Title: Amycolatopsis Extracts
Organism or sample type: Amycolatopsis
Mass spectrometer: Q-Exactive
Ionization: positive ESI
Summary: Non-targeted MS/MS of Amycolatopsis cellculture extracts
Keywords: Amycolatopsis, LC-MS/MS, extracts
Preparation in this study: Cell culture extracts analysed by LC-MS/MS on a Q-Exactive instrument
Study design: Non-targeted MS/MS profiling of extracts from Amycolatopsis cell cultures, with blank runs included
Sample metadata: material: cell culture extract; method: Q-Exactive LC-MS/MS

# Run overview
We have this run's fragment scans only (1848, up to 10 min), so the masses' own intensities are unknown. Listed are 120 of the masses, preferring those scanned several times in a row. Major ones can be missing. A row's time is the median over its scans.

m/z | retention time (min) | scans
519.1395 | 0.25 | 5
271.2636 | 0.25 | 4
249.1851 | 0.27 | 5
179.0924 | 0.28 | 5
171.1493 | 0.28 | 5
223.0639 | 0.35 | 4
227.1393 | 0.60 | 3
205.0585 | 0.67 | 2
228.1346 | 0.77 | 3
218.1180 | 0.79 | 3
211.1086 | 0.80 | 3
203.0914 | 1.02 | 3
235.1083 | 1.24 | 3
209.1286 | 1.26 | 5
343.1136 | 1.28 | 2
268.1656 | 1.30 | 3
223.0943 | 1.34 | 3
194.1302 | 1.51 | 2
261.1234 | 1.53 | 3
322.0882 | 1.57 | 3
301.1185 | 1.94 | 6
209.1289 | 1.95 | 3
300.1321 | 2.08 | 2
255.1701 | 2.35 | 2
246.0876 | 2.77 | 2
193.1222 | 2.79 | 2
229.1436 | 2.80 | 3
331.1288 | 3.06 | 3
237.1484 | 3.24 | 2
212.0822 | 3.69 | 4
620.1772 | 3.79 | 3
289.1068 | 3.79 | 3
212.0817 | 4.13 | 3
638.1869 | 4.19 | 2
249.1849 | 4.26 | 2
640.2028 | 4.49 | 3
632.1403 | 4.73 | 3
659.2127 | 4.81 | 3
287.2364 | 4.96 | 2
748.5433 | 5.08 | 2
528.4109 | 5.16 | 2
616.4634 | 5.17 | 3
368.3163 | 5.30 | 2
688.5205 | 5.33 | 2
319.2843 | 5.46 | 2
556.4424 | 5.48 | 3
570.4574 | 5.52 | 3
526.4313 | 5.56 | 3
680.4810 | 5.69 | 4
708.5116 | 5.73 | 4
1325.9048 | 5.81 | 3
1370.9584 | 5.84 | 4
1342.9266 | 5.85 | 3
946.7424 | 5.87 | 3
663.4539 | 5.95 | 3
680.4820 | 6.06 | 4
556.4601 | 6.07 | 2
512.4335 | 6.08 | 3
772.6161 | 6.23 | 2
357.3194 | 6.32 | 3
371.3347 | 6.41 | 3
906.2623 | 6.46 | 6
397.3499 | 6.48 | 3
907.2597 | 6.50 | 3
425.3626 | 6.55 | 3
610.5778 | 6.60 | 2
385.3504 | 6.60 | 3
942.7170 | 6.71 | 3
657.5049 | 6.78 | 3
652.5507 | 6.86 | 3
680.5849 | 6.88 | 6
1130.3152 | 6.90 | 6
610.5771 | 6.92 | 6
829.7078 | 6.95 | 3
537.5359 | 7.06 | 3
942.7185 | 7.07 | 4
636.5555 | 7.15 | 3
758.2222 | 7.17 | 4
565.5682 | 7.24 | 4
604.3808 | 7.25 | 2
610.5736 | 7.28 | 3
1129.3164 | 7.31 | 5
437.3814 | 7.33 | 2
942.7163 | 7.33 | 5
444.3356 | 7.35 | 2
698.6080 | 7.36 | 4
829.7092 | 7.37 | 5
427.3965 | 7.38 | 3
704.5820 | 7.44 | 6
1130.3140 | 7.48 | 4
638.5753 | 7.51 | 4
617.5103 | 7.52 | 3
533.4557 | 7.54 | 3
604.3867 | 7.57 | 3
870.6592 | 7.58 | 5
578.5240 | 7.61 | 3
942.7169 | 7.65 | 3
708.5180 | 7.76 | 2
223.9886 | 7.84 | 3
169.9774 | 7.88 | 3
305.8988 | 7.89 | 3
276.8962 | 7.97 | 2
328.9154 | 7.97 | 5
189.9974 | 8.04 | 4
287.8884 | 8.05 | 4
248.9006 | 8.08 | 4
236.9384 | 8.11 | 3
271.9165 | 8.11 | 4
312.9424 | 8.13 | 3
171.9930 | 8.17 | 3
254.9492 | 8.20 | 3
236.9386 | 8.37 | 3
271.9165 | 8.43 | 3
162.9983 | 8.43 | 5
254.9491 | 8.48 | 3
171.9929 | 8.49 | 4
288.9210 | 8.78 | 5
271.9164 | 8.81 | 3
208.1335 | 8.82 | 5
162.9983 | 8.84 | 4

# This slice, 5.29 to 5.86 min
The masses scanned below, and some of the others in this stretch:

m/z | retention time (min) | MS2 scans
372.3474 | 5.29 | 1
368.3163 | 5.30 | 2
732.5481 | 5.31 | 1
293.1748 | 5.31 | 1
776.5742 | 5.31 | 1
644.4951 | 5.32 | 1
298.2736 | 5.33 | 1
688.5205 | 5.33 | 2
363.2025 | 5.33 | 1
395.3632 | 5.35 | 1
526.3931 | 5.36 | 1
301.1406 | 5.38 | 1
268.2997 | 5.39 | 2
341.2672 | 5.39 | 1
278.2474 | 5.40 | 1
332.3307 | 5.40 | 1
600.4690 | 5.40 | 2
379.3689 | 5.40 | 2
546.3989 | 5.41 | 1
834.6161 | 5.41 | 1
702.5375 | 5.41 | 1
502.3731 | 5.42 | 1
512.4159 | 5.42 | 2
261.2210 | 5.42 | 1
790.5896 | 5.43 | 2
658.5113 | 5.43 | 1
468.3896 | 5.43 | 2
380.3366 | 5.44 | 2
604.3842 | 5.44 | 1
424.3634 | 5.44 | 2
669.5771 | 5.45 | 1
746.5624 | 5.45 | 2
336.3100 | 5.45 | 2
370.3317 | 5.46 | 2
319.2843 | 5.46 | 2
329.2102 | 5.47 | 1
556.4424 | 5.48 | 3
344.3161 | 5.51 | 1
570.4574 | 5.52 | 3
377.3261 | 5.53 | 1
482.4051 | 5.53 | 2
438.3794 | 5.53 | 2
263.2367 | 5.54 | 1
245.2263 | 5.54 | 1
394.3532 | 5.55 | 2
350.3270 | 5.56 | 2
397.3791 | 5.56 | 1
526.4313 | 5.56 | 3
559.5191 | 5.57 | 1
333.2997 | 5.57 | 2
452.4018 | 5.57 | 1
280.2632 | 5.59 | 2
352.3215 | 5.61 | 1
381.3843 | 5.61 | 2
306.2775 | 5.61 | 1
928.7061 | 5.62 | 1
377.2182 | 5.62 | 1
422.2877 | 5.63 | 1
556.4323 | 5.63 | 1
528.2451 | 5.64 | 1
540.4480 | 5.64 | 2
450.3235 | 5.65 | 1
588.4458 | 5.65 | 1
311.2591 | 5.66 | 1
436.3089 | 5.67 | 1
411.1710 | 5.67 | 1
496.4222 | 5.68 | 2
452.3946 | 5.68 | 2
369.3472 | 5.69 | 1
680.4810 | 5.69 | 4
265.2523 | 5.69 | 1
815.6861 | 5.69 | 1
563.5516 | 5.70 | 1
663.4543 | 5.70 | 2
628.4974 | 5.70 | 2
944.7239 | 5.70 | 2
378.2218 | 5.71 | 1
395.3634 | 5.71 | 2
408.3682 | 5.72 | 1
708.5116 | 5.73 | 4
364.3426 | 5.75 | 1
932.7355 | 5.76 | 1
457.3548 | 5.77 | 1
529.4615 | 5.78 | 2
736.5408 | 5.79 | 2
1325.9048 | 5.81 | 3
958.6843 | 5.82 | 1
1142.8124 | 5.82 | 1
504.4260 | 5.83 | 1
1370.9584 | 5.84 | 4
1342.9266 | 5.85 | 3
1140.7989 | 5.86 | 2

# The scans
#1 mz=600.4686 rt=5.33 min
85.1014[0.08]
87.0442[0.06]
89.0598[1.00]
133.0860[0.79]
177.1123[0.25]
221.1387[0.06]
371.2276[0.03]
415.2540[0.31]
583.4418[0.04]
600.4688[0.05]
Likely Polidocanol, CCCCCCCCCCCCOCCOCCOCCOCCOCCOCCOCCOCCOCCO or a close isomer (C30H62O10, [M+NH4]+). Confidence 0.86. Class: Organooxygen compounds.
Peak assignments:
- m/z 85.1014 C6H13+
- m/z 87.0442 C4H7O2+
- m/z 89.0598 C4H9O2+
- m/z 133.0860 C6H13O3+
- m/z 177.1123 C8H17O4+
- m/z 221.1387 C10H21O5+
- m/z 415.2540 C18H39O10+ (C12H27N lost)
- m/z 600.4688 C30H66NO10+ (precursor)

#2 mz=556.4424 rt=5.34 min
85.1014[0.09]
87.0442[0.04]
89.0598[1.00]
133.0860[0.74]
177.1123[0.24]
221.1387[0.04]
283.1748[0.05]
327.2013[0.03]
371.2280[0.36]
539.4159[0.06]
Likely Octaethylene glycol monododecyl ether, CCCCCCCCCCCCOCCOCCOCCOCCOCCOCCOCCOCCO or a close isomer (C28H58O9, [M+NH4]+). Confidence 0.74.
Peak assignments:
- m/z 85.1014 C6H13+
- m/z 87.0442 C4H7O2+
- m/z 89.0598 C4H9O2+
- m/z 133.0860 C6H13O3+
- m/z 177.1123 C8H17O4+
- m/z 221.1387 C10H21O5+
- m/z 283.1748 C12H27O7+
- m/z 371.2280 C16H35O9+ (C12H27N lost)
- m/z 539.4159 C28H59O9+ (NH3 lost)

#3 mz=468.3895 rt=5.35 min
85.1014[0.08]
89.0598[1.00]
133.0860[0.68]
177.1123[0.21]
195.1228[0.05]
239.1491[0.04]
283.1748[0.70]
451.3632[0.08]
Likely formula C24H50O7 ([M+NH4]+, ion C24H54NO7+). Confidence 0.84. Class: Organooxygen compounds.
Chance of each structure for C24H50O7 [M+NH4]+:
- Hexaethylene glycol monododecyl ether, CCCCCCCCCCCCOCCOCCOCCOCCOCCOCCO: 0.38
- CCCCCCCCCCC(C)OCCOCCOCCOCCOCCOCCO (in silico): 0.05
- none of these: 0.57
Peak assignments:
- m/z 85.1014 C6H13+
- m/z 195.1228 C8H19O5+
- m/z 239.1491 C10H23O6+
- m/z 283.1748 C12H27O7+ (C12H27N lost)
- m/z 451.3632 C24H51O7+ (NH3 lost)

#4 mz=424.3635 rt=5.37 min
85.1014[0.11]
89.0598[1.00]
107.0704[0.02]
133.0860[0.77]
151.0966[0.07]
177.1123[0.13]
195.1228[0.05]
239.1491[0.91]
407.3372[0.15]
Likely Laureth-5, CCCCCCCCCCCCOCCOCCOCCOCCOCCO or a close isomer (C22H46O6, [M+NH4]+). Confidence 0.81.
Peak assignments:
- m/z 85.1014 C6H13+
- m/z 151.0966 C6H15O4+
- m/z 195.1228 C8H19O5+
- m/z 239.1491 C10H23O6+ (C12H27N lost)
- m/z 407.3372 C22H47O6+ (NH3 lost)

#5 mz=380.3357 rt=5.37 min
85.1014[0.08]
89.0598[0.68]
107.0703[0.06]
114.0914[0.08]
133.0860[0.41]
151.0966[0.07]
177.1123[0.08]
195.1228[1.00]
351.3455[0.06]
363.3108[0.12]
[M+NH4]+ of C20H42O5; a weak lead is 3,6,9,12-Tetraoxatetracosan-1-ol, CCCCCCCCCCCCOCCOCCOCCOCCO or something close to it. Confidence 0.68.
Peak assignments:
- m/z 85.1014 C6H13+
- m/z 107.0703 C4H11O3+
- m/z 151.0966 C6H15O4+
- m/z 195.1228 C8H19O5+ (C12H27N lost)
- m/z 363.3108 C20H43O5+ (NH3 lost)

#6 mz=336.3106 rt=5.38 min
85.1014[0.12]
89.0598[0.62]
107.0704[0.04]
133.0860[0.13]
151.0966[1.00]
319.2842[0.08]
Likely Triethylene Glycol Monododecyl Ether, CCCCCCCCCCCCOCCOCCOCCO or a close isomer (C18H38O4, [M+NH4]+). Confidence 0.72.
Peak assignments:
- m/z 85.1014 C6H13+
- m/z 107.0704 C4H11O3+
- m/z 151.0966 C6H15O4+ (C12H27N lost)
- m/z 319.2842 C18H39O4+ (NH3 lost)

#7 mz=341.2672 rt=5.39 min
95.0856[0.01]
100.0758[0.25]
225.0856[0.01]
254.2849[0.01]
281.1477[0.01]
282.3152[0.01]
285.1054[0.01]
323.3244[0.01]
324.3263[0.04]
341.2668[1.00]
Comes out with scan 6, and together they fit one molecule, C18H38O4, as [M+NH4]+ there and [M+Na]+ here. The ion is then C18H38NaO4+.

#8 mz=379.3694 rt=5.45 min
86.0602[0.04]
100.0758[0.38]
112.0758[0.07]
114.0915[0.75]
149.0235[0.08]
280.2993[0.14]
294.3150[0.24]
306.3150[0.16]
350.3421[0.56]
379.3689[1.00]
Likely formula C24H46N2O ([M+H]+, ion C24H47N2O+). Confidence 0.80.
Peak assignments:
- m/z 86.0602 C4H8NO+
- m/z 100.0758 C5H10NO+
- m/z 112.0758 C6H10NO+
- m/z 114.0915 C6H12NO+
- m/z 280.2993 C19H38N+ (C5H9NO lost)
- m/z 294.3150 C20H40N+ (C4H7NO lost)
- m/z 306.3150 C21H40N+ (C3H7NO lost)
- m/z 350.3421 C23H44NO+ (CH3N lost)
- m/z 379.3689 C24H47N2O+ (precursor)

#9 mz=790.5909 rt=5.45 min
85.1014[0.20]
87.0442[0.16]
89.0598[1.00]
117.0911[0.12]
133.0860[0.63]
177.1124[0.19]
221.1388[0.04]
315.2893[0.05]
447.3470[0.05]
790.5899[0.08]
Likely formula C39H80O14 ([M+NH4]+, ion C39H84NO14+). Confidence 0.84.
Chance of each structure for C39H80O14 [M+NH4]+:
- CCCCCCCCCCCCCOCCOCCOCCOCCOCCOCCOCCOCCOCCOCCOCCOCCOCCO: 0.45
- CC(C)CCCCCCCCCCOCCOCCOCCOCCOCCOCCOCCOCCOCCOCCOCCOCCOCCO: 0.05
- none of these: 0.50
Peak assignments:
- m/z 85.1014 C6H13+
- m/z 87.0442 C4H7O2+
- m/z 89.0598 C4H9O2+
- m/z 117.0911 C6H13O2+
- m/z 133.0860 C6H13O3+
- m/z 177.1124 C8H17O4+
- m/z 221.1388 C10H21O5+
- m/z 315.2893 C19H39O3+
- m/z 790.5899 C39H84NO14+ (precursor)

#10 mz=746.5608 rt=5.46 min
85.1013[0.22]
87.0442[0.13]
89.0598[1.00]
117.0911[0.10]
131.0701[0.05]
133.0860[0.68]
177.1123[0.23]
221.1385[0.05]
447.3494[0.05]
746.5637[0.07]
[M+NH4]+ of C37H76O13; a weak lead is CCCCCCCCCCCCCOCCOCCOCCOCCOCCOCCOCCOCCOCCOCCOCCOCCO or something close to it. Confidence 0.51.
Chance of each structure for C37H76O13 [M+NH4]+:
- CCCCCCCCCCCCCOCCOCCOCCOCCOCCOCCOCCOCCOCCOCCOCCOCCO: 0.37
- CC(C)CCCCCCCCCCOCCOCCOCCOCCOCCOCCOCCOCCOCCOCCOCCOCCO: 0.04
- none of these: 0.59
Peak assignments:
- m/z 85.1013 C6H13+
- m/z 87.0442 C4H7O2+
- m/z 89.0598 C4H9O2+
- m/z 117.0911 C6H13O2+
- m/z 131.0701 C6H11O3+
- m/z 133.0860 C6H13O3+
- m/z 177.1123 C8H17O4+
- m/z 221.1385 C10H21O5+
- m/z 746.5637 C37H80NO13+ (precursor)

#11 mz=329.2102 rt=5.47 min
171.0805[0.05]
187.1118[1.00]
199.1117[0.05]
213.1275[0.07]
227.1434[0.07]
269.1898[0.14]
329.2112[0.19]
Likely formula C21H28O3 ([M+H]+, ion C21H29O3+). Confidence 0.99.
Chance of each structure for C21H28O3 [M+H]+:
- methyl 7-oxodehydroabietate, COC(=O)C1(C)CCCC2(C)c3ccc(C(C)C)cc3C(=O)CC12: 0.49
- COC(=O)C1(C)CCCC2(C)c3cc(O)c(C(C)C)cc3C=CC12: 0.14
- C=C(C)c1cc(O)cc2c1CCC1C(C)(C(=O)OC)CCCC21C: 0.06
- none of these: 0.31
Peak assignments:
- m/z 171.0805 C12H11O+ (C9H18O2 lost)
- m/z 187.1118 C13H15O+ (C8H14O2 lost)
- m/z 199.1117 C14H15O+ (C7H14O2 lost)
- m/z 213.1275 C15H17O+ (C6H12O2 lost)
- m/z 227.1434 C16H19O+ (C5H10O2 lost)
- m/z 269.1898 C19H25O+ (C2H4O2 lost)
- m/z 329.2112 C21H29O3+ (precursor)

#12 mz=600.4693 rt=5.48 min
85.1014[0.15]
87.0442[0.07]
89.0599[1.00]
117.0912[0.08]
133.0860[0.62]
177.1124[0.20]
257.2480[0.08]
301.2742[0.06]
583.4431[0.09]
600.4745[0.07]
Likely formula C30H62O10 ([M+NH4]+, ion C30H66NO10+). Confidence 0.96.
Chance of each structure for C30H62O10 [M+NH4]+:
- CCCCCCCCCCOCC(C)OCC(C)OCCOCCOCCOCCOCCOCCOCCO: 0.51
- Polidocanol, CCCCCCCCCCCCOCCOCCOCCOCCOCCOCCOCCOCCOCCO: 0.03
- none of these: 0.46
Peak assignments:
- m/z 85.1014 C6H13+
- m/z 87.0442 C4H7O2+
- m/z 89.0599 C4H9O2+
- m/z 117.0912 C6H13O2+
- m/z 133.0860 C6H13O3+
- m/z 177.1124 C8H17O4+
- m/z 257.2480 C16H33O2+
- m/z 301.2742 C18H37O3+
- m/z 583.4431 C30H63O10+ (NH3 lost)
- m/z 600.4745 C30H66NO10+ (precursor)

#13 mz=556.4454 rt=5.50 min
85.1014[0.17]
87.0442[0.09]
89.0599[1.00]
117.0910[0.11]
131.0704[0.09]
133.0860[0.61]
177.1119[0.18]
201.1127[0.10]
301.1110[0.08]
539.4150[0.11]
[M+NH4]+ of C28H58O9; a weak lead is Octaethylene glycol monododecyl ether, CCCCCCCCCCCCOCCOCCOCCOCCOCCOCCOCCOCCO or something close to it. Confidence 0.57. Class: Organooxygen compounds.
Peak assignments:
- m/z 85.1014 C6H13+
- m/z 87.0442 C4H7O2+
- m/z 89.0599 C4H9O2+
- m/z 117.0910 C6H13O2+
- m/z 131.0704 C6H11O3+
- m/z 133.0860 C6H13O3+
- m/z 177.1119 C8H17O4+
- m/z 201.1127 C10H17O4+
- m/z 539.4150 C28H59O9+ (NH3 lost)

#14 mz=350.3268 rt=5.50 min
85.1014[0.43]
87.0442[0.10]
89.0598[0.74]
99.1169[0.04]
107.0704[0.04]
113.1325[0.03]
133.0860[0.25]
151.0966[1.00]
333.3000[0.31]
[M+NH4]+ of C19H40O4; a weak lead is 2-[2-(2-tridecoxyethoxy)ethoxy]ethanol, CCCCCCCCCCCCCOCCOCCOCCO or something close to it. Confidence 0.57. Class: Organooxygen compounds.
Peak assignments:
- m/z 85.1014 C6H13+
- m/z 87.0442 C4H7O2+
- m/z 107.0704 C4H11O3+
- m/z 151.0966 C6H15O4+ (C13H29N lost)
- m/z 333.3000 C19H41O4+ (NH3 lost)

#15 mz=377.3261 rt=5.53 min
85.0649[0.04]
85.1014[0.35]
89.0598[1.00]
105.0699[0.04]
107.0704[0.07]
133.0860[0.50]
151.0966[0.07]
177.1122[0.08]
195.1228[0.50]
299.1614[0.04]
Ion formula C21H45O5+; adduct and structure open. Confidence 1.00.
Peak assignments:
- m/z 85.1014 C6H13+
- m/z 107.0704 C4H11O3+
- m/z 151.0966 C6H15O4+
- m/z 195.1228 C8H19O5+ (C13H26 lost)

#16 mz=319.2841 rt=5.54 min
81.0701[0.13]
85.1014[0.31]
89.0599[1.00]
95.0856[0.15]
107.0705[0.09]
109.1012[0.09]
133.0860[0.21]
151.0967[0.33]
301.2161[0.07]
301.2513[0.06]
Comes out with scan 6, and the two masses fit one molecule, C18H38O4, as [M+NH4]+ there and [M+H]+ here. Likely Triethylene Glycol Monododecyl Ether, CCCCCCCCCCCCOCCOCCOCCO or a close isomer (C18H38O4, [M+H]+). Confidence 0.78.
Peak assignments:
- m/z 81.0701 C6H9+
- m/z 85.1014 C6H13+
- m/z 95.0856 C7H11+
- m/z 107.0705 C4H11O3+
- m/z 109.1012 C8H13+
- m/z 151.0967 C6H15O4+ (C12H24 lost)

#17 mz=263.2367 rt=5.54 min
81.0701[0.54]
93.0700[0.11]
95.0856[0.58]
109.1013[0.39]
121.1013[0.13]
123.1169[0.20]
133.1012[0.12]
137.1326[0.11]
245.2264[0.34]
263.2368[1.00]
Ion formula C18H31O+; adduct and structure open. Confidence 1.00. Class: Fatty Acyls.
Peak assignments:
- m/z 81.0701 C6H9+ (C12H22O lost)
- m/z 93.0700 C7H9+ (C11H22O lost)
- m/z 95.0856 C7H11+ (C11H20O lost)
- m/z 109.1013 C8H13+ (C10H18O lost)
- m/z 121.1013 C9H13+ (C9H18O lost)
- m/z 123.1169 C9H15+ (C9H16O lost)
- m/z 133.1012 C10H13+ (C8H18O lost)
- m/z 137.1326 C10H17+ (C8H14O lost)
- m/z 245.2264 C18H29+ (H2O lost)
- m/z 263.2368 C18H31O+ (precursor)

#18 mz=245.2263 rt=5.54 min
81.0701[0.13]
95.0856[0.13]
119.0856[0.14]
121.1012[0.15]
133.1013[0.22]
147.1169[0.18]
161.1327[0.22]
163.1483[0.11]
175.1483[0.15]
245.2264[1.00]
Ion formula C18H29+; adduct and structure open. Confidence 1.00.
Peak assignments:
- m/z 81.0701 C6H9+ (C12H20 lost)
- m/z 95.0856 C7H11+ (C11H18 lost)
- m/z 119.0856 C9H11+ (C9H18 lost)
- m/z 121.1012 C9H13+ (C9H16 lost)
- m/z 133.1013 C10H13+ (C8H16 lost)
- m/z 147.1169 C11H15+ (C7H14 lost)
- m/z 161.1327 C12H17+ (C6H12 lost)
- m/z 163.1483 C12H19+ (C6H10 lost)
- m/z 175.1483 C13H19+ (C5H10 lost)
- m/z 245.2264 C18H29+ (precursor)

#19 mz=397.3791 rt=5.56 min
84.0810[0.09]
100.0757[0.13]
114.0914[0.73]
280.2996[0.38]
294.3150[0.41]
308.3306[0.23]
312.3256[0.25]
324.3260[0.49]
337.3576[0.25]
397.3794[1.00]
Ion formula C24H49N2O2+; adduct and structure open. Confidence 0.99.
Peak assignments:
- m/z 84.0810 C5H10N+
- m/z 100.0757 C5H10NO+
- m/z 114.0914 C6H12NO+
- m/z 280.2996 C19H38N+ (C5H11NO2 lost)
- m/z 294.3150 C20H40N+ (C4H9NO2 lost)
- m/z 308.3306 C21H42N+ (C3H7NO2 lost)
- m/z 312.3256 C20H42NO+ (C4H7NO lost)
- m/z 324.3260 C21H42NO+ (C3H7NO lost)
- m/z 337.3576 C22H45N2+ (C2H4O2 lost)
- m/z 397.3794 C24H49N2O2+ (precursor)

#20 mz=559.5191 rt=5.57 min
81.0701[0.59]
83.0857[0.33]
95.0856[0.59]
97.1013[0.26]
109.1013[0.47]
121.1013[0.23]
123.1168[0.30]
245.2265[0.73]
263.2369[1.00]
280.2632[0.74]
Ion formula C36H67N2O2+; adduct and structure open. Confidence 0.97.
Peak assignments:
- m/z 81.0701 C6H9+
- m/z 83.0857 C6H11+
- m/z 95.0856 C7H11+
- m/z 97.1013 C7H13+
- m/z 109.1013 C8H13+
- m/z 121.1013 C9H13+
- m/z 123.1168 C9H15+
- m/z 245.2265 C18H29+
- m/z 263.2369 C18H31O+
- m/z 280.2632 C18H34NO+

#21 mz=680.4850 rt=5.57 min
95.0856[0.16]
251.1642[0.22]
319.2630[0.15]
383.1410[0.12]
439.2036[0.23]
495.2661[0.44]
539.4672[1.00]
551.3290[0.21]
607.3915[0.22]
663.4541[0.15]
Tentative composition C42H67NO4P+. A better scan would help confirm this. Confidence 0.83.
Peak assignments:
- m/z 95.0856 C7H11+
- m/z 383.1410 C22H24O4P+
- m/z 439.2036 C26H32O4P+
- m/z 495.2661 C30H40O4P+ (C12H27N lost)
- m/z 551.3290 C34H48O4P+ (C8H19N lost)
- m/z 607.3915 C38H56O4P+ (C4H11N lost)
- m/z 663.4541 C42H64O4P+ (NH3 lost)

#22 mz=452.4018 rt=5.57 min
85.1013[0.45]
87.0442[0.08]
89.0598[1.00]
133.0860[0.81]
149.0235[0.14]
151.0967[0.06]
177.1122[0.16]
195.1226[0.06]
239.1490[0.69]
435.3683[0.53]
Fragments with one fitting formula: 89.0598 C4H9O2+, 87.0442 C4H7O2+, 85.1013 C6H13+. No formula scored well. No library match.

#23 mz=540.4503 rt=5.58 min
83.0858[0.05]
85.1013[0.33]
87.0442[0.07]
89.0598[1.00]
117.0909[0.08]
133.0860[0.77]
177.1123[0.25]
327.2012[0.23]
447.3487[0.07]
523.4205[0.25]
[M+NH4]+ of C28H58O8; a weak lead is CCCCCCCCCCCCCCOCCOCCOCCOCCOCCOCCOCCO or something close to it. Confidence 0.52.
Peak assignments:
- m/z 83.0858 C6H11+
- m/z 85.1013 C6H13+
- m/z 87.0442 C4H7O2+
- m/z 117.0909 C6H13O2+
- m/z 327.2012 C14H31O8+
- m/z 523.4205 C28H59O8+ (NH3 lost)

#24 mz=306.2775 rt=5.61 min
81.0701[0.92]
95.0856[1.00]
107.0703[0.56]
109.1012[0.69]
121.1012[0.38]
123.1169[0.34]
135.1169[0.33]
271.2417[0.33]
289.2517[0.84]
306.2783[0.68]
Ion formula C20H36NO+; adduct and structure open. Confidence 0.99.
Peak assignments:
- m/z 81.0701 C6H9+
- m/z 95.0856 C7H11+
- m/z 109.1012 C8H13+ (C12H23NO lost)
- m/z 121.1012 C9H13+ (C11H23NO lost)
- m/z 123.1169 C9H15+ (C11H21NO lost)
- m/z 135.1169 C10H15+ (C10H21NO lost)
- m/z 271.2417 C20H31+ (H2O + NH3 lost)
- m/z 289.2517 C20H33O+ (NH3 lost)
- m/z 306.2783 C20H36NO+ (precursor)

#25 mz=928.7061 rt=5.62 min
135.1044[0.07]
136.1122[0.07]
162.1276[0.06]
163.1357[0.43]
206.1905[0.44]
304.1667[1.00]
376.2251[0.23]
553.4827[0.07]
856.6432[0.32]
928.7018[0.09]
Fragments with one fitting formula: 162.1276 C11H16N+, 136.1122 C9H14N+. No formula scored well. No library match.

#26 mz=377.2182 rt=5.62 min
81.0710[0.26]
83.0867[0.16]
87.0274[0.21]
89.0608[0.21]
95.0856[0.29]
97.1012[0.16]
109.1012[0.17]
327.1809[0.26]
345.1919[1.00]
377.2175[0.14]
Tentative composition C18H33O8+. Confidence 0.74.
Peak assignments:
- m/z 81.0710 C6H9+
- m/z 83.0867 C6H11+
- m/z 89.0608 C4H9O2+
- m/z 95.0856 C7H11+
- m/z 97.1012 C7H13+
- m/z 109.1012 C8H13+
- m/z 327.1809 C17H27O6+
- m/z 345.1919 C17H29O7+ (CH4O lost)
- m/z 377.2175 C18H33O8+ (precursor)

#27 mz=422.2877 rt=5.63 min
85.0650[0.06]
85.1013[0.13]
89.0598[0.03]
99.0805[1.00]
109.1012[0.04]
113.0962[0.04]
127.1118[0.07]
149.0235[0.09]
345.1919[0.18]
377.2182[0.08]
Tentative composition C24H40NO5+. A better scan would help confirm this. Confidence 0.64.
Peak assignments:
- m/z 85.0650 C5H9O+
- m/z 85.1013 C6H13+
- m/z 99.0805 C6H11O+
- m/z 109.1012 C8H13+
- m/z 113.0962 C7H13O+
- m/z 127.1118 C8H15O+
- m/z 149.0235 C8H5O3+

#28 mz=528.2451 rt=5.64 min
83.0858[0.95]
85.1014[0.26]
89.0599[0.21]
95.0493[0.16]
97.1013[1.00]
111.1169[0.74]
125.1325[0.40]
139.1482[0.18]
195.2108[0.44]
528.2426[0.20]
Tentative composition C26H42NO6S2+. Confidence 0.51.
Peak assignments:
- m/z 83.0858 C6H11+
- m/z 85.1014 C6H13+
- m/z 95.0493 C6H7O+
- m/z 97.1013 C7H13+
- m/z 111.1169 C8H15+
- m/z 125.1325 C9H17+
- m/z 139.1482 C10H19+
- m/z 195.2108 C14H27+
- m/z 528.2426 C26H42NO6S2+ (precursor)

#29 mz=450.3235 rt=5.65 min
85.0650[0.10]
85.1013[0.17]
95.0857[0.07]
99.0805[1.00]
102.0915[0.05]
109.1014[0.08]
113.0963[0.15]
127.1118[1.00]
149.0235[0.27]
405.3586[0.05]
Ion formula C26H44NO5+; adduct and structure open. Confidence 0.98.
Peak assignments:
- m/z 85.0650 C5H9O+
- m/z 85.1013 C6H13+
- m/z 95.0857 C7H11+
- m/z 99.0805 C6H11O+
- m/z 102.0915 C5H12NO+
- m/z 109.1014 C8H13+
- m/z 113.0963 C7H13O+
- m/z 127.1118 C8H15O+
- m/z 149.0235 C8H5O3+

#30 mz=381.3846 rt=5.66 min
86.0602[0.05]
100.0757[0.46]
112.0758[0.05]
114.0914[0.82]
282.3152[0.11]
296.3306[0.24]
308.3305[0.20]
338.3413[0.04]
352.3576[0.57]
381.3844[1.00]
Tentative composition C24H49N2O+. Confidence 0.67.
Peak assignments:
- m/z 86.0602 C4H8NO+
- m/z 100.0757 C5H10NO+
- m/z 112.0758 C6H10NO+
- m/z 114.0914 C6H12NO+
- m/z 282.3152 C19H40N+ (C5H9NO lost)
- m/z 296.3306 C20H42N+ (C4H7NO lost)
- m/z 308.3305 C21H42N+ (C3H7NO lost)
- m/z 338.3413 C22H44NO+ (C2H5N lost)
- m/z 352.3576 C23H46NO+ (CH3N lost)
- m/z 381.3844 C24H49N2O+ (precursor)

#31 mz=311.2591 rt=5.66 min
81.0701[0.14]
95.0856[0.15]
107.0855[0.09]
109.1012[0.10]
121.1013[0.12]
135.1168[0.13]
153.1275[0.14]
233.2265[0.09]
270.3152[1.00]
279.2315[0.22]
Tentative composition C19H35O3+.

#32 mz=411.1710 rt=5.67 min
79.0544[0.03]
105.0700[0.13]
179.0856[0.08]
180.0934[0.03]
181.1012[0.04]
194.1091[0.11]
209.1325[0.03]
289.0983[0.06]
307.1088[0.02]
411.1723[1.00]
Likely formula C24H27O4P ([M+H]+, ion C24H28O4P+). Confidence 1.00.
Peak assignments:
- m/z 79.0544 C6H7+
- m/z 105.0700 C8H9+
- m/z 179.0856 C14H11+
- m/z 180.0934 C14H12+•
- m/z 181.1012 C14H13+
- m/z 194.1091 C15H14+•
- m/z 209.1325 C16H17+
- m/z 289.0983 C16H18O3P+ (C8H10O lost)
- m/z 307.1088 C16H20O4P+ (C8H8 lost)
- m/z 411.1723 C24H28O4P+ (precursor)

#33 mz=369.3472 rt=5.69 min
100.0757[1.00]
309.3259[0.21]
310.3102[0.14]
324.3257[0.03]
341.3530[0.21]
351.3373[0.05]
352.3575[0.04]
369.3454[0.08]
C22H45N2O2+ fits the precursor's mass; [M+H]+ of C22H44N2O2. Structure not assigned.
Peak assignments:
- m/z 100.0757 C5H10NO+
- m/z 309.3259 C20H41N2+ (C2H4O2 lost)
- m/z 310.3102 C20H40NO+ (C2H5NO lost)
- m/z 341.3530 C21H45N2O+ (CO lost)
- m/z 351.3373 C22H43N2O+ (H2O lost)
- m/z 369.3454 C22H45N2O2+ (precursor)

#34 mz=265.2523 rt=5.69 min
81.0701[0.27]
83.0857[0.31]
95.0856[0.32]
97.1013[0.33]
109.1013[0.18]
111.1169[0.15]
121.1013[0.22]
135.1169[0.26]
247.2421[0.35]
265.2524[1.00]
Ion formula C18H33O+; adduct and structure open. Confidence 1.00.
Peak assignments:
- m/z 81.0701 C6H9+ (C12H24O lost)
- m/z 83.0857 C6H11+ (C12H22O lost)
- m/z 95.0856 C7H11+ (C11H22O lost)
- m/z 97.1013 C7H13+ (C11H20O lost)
- m/z 109.1013 C8H13+ (C10H20O lost)
- m/z 111.1169 C8H15+ (C10H18O lost)
- m/z 121.1013 C9H13+ (C9H20O lost)
- m/z 135.1169 C10H15+ (C8H18O lost)
- m/z 247.2421 C18H31+ (H2O lost)
- m/z 265.2524 C18H33O+ (precursor)

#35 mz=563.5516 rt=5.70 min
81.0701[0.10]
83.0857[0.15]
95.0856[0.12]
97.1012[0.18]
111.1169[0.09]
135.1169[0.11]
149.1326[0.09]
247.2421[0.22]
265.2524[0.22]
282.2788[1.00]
Ion formula C36H71N2O2+; adduct and structure open. Confidence 1.00.
Peak assignments:
- m/z 81.0701 C6H9+
- m/z 83.0857 C6H11+
- m/z 95.0856 C7H11+
- m/z 97.1012 C7H13+
- m/z 111.1169 C8H15+
- m/z 135.1169 C10H15+
- m/z 149.1326 C11H17+
- m/z 247.2421 C18H31+
- m/z 265.2524 C18H33O+
- m/z 282.2788 C18H36NO+

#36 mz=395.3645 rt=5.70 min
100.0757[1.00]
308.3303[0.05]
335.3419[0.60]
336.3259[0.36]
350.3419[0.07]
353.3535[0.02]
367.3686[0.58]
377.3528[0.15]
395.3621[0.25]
Ion formula C24H47N2O2+; adduct and structure open. Confidence 0.98.
Peak assignments:
- m/z 100.0757 C5H10NO+
- m/z 308.3303 C21H42N+ (C3H5NO2 lost)
- m/z 335.3419 C22H43N2+ (C2H4O2 lost)
- m/z 336.3259 C22H42NO+ (C2H5NO lost)
- m/z 350.3419 C23H44NO+ (CH3NO lost)
- m/z 367.3686 C23H47N2O+ (CO lost)
- m/z 377.3528 C24H45N2O+ (H2O lost)
- m/z 395.3621 C24H47N2O2+ (precursor)

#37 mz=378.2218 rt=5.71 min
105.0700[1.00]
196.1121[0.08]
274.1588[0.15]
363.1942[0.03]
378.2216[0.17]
Likely formula C28H27N ([M+H]+, ion C28H28N+). Confidence 0.98.
Chance of each structure for C28H27N [M+H]+:
- 4-(1-phenylethyl)-N-[4-(1-phenylethyl)phenyl]aniline, CC(c1ccccc1)c1ccc(Nc2ccc(C(C)c3ccccc3)cc2)cc1: 0.30
- 2-(1-phenylethyl)-N-[2-(1-phenylethyl)phenyl]aniline, CC(c1ccccc1)c1ccccc1Nc1ccccc1C(C)c1ccccc1: 0.11
- 3-(1-phenylethyl)-N-[3-(1-phenylethyl)phenyl]aniline, CC(c1ccccc1)c1cccc(Nc2cccc(C(C)c3ccccc3)c2)c1: 0.06
- none of these: 0.53
Peak assignments:
- m/z 105.0700 C8H9+
- m/z 196.1121 C14H14N+ (C14H14 lost)
- m/z 274.1588 C20H20N+ (C8H8 lost)
- m/z 378.2216 C28H28N+ (precursor)

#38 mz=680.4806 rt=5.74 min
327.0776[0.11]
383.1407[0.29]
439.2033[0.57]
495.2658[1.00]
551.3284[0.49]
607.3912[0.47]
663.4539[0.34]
Likely Tris(2,4-di-tert-butylphenyl)phosphate, CC(C)(C)c1ccc(OP(=O)(Oc2ccc(C(C)(C)C)cc2C(C)(C)C)Oc2ccc(C(C)(C)C)cc2C(C)(C)C)c(C(C)(C)C)c1 (C42H63O4P, [M+NH4]+). Confidence 0.84.
Chance of each structure for C42H63O4P [M+NH4]+:
- Tris(2,4-di-tert-butylphenyl)phosphate, CC(C)(C)c1ccc(OP(=O)(Oc2ccc(C(C)(C)C)cc2C(C)(C)C)Oc2ccc(C(C)(C)C)cc2C(C)(C)C)c(C(C)(C)C)c1: 0.84
- none of these: 0.16
Peak assignments:
- m/z 327.0776 C18H16O4P+
- m/z 383.1407 C22H24O4P+
- m/z 439.2033 C26H32O4P+
- m/z 495.2658 C30H40O4P+ (C12H27N lost)
- m/z 551.3284 C34H48O4P+ (C8H19N lost)
- m/z 607.3912 C38H56O4P+ (C4H11N lost)
- m/z 663.4539 C42H64O4P+ (NH3 lost)

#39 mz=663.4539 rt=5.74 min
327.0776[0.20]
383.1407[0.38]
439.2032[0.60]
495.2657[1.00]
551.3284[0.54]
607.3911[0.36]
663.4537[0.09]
Comes out with scan 38, and the two masses fit one molecule, C42H63O4P, as [M+NH4]+ there and [M+H]+ here. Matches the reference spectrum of Tris(2,4-di-tert-butylphenyl)phosphate. Formula C42H63O4P, ion [M+H]+, structure CC(C)(C)c1ccc(OP(=O)(Oc2ccc(C(C)(C)C)cc2C(C)(C)C)Oc2ccc(C(C)(C)C)cc2C(C)(C)C)c(C(C)(C)C)c1.
Peak assignments:
- m/z 383.1407 C22H24O4P+
- m/z 439.2032 C26H32O4P+
- m/z 495.2657 C30H40O4P+ (C12H24 lost)
- m/z 551.3284 C34H48O4P+ (C8H16 lost)
- m/z 607.3911 C38H56O4P+ (C4H8 lost)
- m/z 663.4537 C42H64O4P+ (precursor)

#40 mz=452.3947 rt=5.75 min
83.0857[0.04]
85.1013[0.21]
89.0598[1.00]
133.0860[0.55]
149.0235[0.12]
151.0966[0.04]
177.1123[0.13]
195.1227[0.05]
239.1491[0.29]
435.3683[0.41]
[M+NH4]+ of C24H50O6; a weak lead is CCCCCCCCCCCCCCOCCOCCOCCOCCOCCO or something close to it. Confidence 0.54. Class: Organooxygen compounds.
Peak assignments:
- m/z 83.0857 C6H11+
- m/z 85.1013 C6H13+
- m/z 151.0966 C6H15O4+
- m/z 195.1227 C8H19O5+
- m/z 239.1491 C10H23O6+
- m/z 435.3683 C24H51O6+ (NH3 lost)

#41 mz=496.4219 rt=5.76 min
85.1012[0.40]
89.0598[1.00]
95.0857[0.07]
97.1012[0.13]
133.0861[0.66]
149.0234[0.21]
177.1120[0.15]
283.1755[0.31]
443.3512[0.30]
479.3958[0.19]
Likely formula C26H54O7 ([M+NH4]+, ion C26H58NO7+). A better scan would help confirm this. Confidence 0.85.
Chance of each structure for C26H54O7 [M+NH4]+:
- 3,6,9,12,15,18-Hexaoxadotriacontan-1-ol, CCCCCCCCCCCCCCOCCOCCOCCOCCOCCOCCO: 0.28
- CCCCCCCCCCCCC(C)OCCOCCOCCOCCOCCOCCO (in silico): 0.05
- none of these: 0.67
Peak assignments:
- m/z 85.1012 C6H13+
- m/z 95.0857 C7H11+
- m/z 97.1012 C7H13+
- m/z 283.1755 C12H27O7+
- m/z 479.3958 C26H55O7+ (NH3 lost)

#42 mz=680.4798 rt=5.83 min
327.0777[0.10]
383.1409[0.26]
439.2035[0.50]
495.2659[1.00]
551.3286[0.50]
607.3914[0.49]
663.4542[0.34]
Likely Tris(2,4-di-tert-butylphenyl)phosphate, CC(C)(C)c1ccc(OP(=O)(Oc2ccc(C(C)(C)C)cc2C(C)(C)C)Oc2ccc(C(C)(C)C)cc2C(C)(C)C)c(C(C)(C)C)c1 (C42H63O4P, [M+NH4]+). Confidence 0.84.
Chance of each structure for C42H63O4P [M+NH4]+:
- Tris(2,4-di-tert-butylphenyl)phosphate, CC(C)(C)c1ccc(OP(=O)(Oc2ccc(C(C)(C)C)cc2C(C)(C)C)Oc2ccc(C(C)(C)C)cc2C(C)(C)C)c(C(C)(C)C)c1: 0.84
- none of these: 0.16
Peak assignments:
- m/z 327.0777 C18H16O4P+
- m/z 383.1409 C22H24O4P+
- m/z 439.2035 C26H32O4P+
- m/z 495.2659 C30H40O4P+ (C12H27N lost)
- m/z 551.3286 C34H48O4P+ (C8H19N lost)
- m/z 607.3914 C38H56O4P+ (C4H11N lost)
- m/z 663.4542 C42H64O4P+ (NH3 lost)

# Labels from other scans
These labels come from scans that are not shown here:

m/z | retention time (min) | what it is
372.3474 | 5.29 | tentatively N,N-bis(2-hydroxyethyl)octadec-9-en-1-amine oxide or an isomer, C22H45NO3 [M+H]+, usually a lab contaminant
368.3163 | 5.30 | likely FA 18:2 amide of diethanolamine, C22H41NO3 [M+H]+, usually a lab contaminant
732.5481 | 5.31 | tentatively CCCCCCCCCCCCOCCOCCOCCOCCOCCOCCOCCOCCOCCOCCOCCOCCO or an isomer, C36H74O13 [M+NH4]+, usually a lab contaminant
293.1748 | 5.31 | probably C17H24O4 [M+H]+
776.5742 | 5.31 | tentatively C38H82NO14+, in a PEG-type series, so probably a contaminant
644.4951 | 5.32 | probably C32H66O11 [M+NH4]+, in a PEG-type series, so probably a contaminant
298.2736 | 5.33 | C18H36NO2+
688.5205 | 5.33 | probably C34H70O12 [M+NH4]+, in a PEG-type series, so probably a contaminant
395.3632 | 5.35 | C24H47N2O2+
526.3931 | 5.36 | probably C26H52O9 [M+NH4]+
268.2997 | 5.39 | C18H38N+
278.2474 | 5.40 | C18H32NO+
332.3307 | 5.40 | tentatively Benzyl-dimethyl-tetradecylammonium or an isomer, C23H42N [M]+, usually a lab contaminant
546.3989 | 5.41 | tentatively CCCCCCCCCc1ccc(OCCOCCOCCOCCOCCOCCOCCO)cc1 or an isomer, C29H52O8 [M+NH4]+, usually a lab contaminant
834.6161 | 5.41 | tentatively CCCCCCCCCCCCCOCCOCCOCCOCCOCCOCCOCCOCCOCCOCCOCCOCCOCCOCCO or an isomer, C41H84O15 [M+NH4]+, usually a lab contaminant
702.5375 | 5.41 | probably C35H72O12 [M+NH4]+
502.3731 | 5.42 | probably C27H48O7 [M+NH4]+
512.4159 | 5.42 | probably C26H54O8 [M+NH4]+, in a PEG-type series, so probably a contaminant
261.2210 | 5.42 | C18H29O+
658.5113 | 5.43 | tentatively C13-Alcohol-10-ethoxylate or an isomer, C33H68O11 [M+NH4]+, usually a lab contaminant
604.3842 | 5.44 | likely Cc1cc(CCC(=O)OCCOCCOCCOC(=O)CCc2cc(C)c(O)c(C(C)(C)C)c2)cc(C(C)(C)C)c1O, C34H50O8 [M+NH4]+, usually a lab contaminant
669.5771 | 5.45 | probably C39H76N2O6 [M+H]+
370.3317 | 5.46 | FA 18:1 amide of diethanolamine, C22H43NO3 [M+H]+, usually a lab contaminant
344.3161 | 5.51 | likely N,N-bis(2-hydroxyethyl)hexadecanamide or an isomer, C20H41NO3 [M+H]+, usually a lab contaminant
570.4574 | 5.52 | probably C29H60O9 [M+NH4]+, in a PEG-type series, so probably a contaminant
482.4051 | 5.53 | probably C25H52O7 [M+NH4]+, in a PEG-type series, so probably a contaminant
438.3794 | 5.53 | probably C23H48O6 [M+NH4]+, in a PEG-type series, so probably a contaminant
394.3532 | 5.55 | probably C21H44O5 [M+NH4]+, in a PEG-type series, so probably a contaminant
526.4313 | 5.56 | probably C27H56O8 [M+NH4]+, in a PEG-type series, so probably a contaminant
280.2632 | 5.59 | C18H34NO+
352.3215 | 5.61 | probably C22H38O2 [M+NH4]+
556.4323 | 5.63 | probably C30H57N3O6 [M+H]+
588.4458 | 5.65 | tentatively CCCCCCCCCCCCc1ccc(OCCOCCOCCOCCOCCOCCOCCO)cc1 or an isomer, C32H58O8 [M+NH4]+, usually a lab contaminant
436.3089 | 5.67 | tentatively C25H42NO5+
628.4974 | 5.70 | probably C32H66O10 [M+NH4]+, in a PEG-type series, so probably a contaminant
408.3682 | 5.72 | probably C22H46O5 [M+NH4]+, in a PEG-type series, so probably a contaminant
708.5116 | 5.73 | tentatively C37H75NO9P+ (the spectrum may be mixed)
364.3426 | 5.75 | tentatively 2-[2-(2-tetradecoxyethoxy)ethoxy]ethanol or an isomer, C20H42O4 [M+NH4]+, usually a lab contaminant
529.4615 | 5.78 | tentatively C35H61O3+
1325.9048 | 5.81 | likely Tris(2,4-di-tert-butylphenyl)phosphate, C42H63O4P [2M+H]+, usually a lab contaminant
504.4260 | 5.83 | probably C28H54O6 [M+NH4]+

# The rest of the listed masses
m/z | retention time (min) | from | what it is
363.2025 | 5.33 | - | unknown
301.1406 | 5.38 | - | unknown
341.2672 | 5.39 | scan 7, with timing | probably [M+Na]+ of the molecule that gives 319.2843 (likely Triethylene Glycol Monododecyl Ether or an isomer), usually a lab contaminant
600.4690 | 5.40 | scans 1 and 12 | likely Polidocanol or an isomer, C30H62O10 [M+NH4]+, usually a lab contaminant
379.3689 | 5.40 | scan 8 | probably C24H46N2O [M+H]+
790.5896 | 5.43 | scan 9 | probably C39H80O14 [M+NH4]+
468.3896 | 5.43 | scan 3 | probably C24H50O7 [M+NH4]+, in a PEG-type series, so probably a contaminant
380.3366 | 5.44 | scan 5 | tentatively 3,6,9,12-Tetraoxatetracosan-1-ol or an isomer, C20H42O5 [M+NH4]+, usually a lab contaminant
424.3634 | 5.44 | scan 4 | likely Laureth-5 or an isomer, C22H46O6 [M+NH4]+, usually a lab contaminant
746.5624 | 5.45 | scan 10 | tentatively CCCCCCCCCCCCCOCCOCCOCCOCCOCCOCCOCCOCCOCCOCCOCCOCCO or an isomer, C37H76O13 [M+NH4]+, usually a lab contaminant
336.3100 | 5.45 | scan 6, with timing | probably [M+NH4]+ of the molecule that gives 319.2843 (likely Triethylene Glycol Monododecyl Ether or an isomer), usually a lab contaminant
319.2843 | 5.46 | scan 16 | likely Triethylene Glycol Monododecyl Ether or an isomer, C18H38O4 [M+H]+, usually a lab contaminant
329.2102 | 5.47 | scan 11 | probably C21H28O3 [M+H]+
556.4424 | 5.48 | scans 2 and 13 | likely Octaethylene glycol monododecyl ether or an isomer, C28H58O9 [M+NH4]+, usually a lab contaminant
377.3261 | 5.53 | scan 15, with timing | probably [M+H]+ of the molecule that gives 394.3532 (C21H44O5), in a PEG-type series, so probably a contaminant
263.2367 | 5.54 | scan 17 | C18H31O+
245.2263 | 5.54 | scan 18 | C18H29+
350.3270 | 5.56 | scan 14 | tentatively 2-[2-(2-tridecoxyethoxy)ethoxy]ethanol or an isomer, C19H40O4 [M+NH4]+, usually a lab contaminant
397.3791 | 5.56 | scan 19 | C24H49N2O2+
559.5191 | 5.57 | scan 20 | C36H67N2O2+
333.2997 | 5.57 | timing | probably [M+H]+ of the molecule that gives 350.3270 (tentatively 2-[2-(2-tridecoxyethoxy)ethoxy]ethanol or an isomer), usually a lab contaminant
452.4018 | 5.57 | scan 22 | unknown
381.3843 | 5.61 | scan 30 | tentatively C24H49N2O+
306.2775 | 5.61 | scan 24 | C20H36NO+
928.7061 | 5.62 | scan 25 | unknown
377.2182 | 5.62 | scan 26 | tentatively C18H33O8+
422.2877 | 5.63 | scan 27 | tentatively C24H40NO5+
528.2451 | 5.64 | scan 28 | tentatively C26H42NO6S2+
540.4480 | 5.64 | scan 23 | tentatively CCCCCCCCCCCCCCOCCOCCOCCOCCOCCOCCOCCO or an isomer, C28H58O8 [M+NH4]+, usually a lab contaminant
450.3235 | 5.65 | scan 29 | C26H44NO5+
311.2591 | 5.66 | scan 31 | tentatively C19H35O3+
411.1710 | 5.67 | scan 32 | probably C24H27O4P [M+H]+
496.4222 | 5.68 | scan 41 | probably C26H54O7 [M+NH4]+, in a PEG-type series, so probably a contaminant
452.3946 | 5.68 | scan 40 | tentatively CCCCCCCCCCCCCCOCCOCCOCCOCCOCCO or an isomer, C24H50O6 [M+NH4]+, usually a lab contaminant
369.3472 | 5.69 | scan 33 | probably C22H44N2O2 [M+H]+
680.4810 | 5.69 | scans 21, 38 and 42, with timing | probably [M+NH4]+ of the molecule that gives 663.4543 (putatively Tris(2,4-di-tert-butylphenyl)phosphate), usually a lab contaminant
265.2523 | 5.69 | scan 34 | C18H33O+
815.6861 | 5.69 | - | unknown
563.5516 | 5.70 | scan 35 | C36H71N2O2+
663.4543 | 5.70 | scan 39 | putatively Tris(2,4-di-tert-butylphenyl)phosphate, C42H63O4P [M+H]+, usually a lab contaminant
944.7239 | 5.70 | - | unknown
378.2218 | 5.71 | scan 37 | probably C28H27N [M+H]+
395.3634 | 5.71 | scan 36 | C24H47N2O2+
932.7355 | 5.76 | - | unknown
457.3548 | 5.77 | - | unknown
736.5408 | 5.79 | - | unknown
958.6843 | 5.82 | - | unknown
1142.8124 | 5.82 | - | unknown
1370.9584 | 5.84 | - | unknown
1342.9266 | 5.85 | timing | probably [2M+NH4]+ of the molecule that gives 1325.9048 (likely Tris(2,4-di-tert-butylphenyl)phosphate), usually a lab contaminant
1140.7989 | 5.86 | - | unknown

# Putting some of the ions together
- At 5.46 min, 3 masses probably come from one molecule, likely Triethylene Glycol Monododecyl Ether or an isomer (C18H38O4), usually a lab contaminant: 319.2843 [M+H]+, 341.2672 [M+Na]+ and 336.3100 [M+NH4]+.
- At 5.55 min, 2 masses probably come from one molecule, C21H44O5, in a PEG-type series, so probably a contaminant: 394.3532 [M+NH4]+ and 377.3261 [M+H]+.
- At 5.56 min, 2 masses probably come from one molecule, tentatively 2-[2-(2-tridecoxyethoxy)ethoxy]ethanol or an isomer (C19H40O4), usually a lab contaminant: 350.3270 [M+NH4]+ and 333.2997 [M+H]+.
- At 5.70 min, 2 masses probably come from one molecule, putatively Tris(2,4-di-tert-butylphenyl)phosphate (C42H63O4P), usually a lab contaminant: 663.4543 [M+H]+ and 680.4810 [M+NH4]+.
- At 5.81 min, 2 masses probably come from one molecule, likely Tris(2,4-di-tert-butylphenyl)phosphate (C42H63O4P), usually a lab contaminant: 1325.9048 [2M+H]+ and 1342.9266 [2M+NH4]+.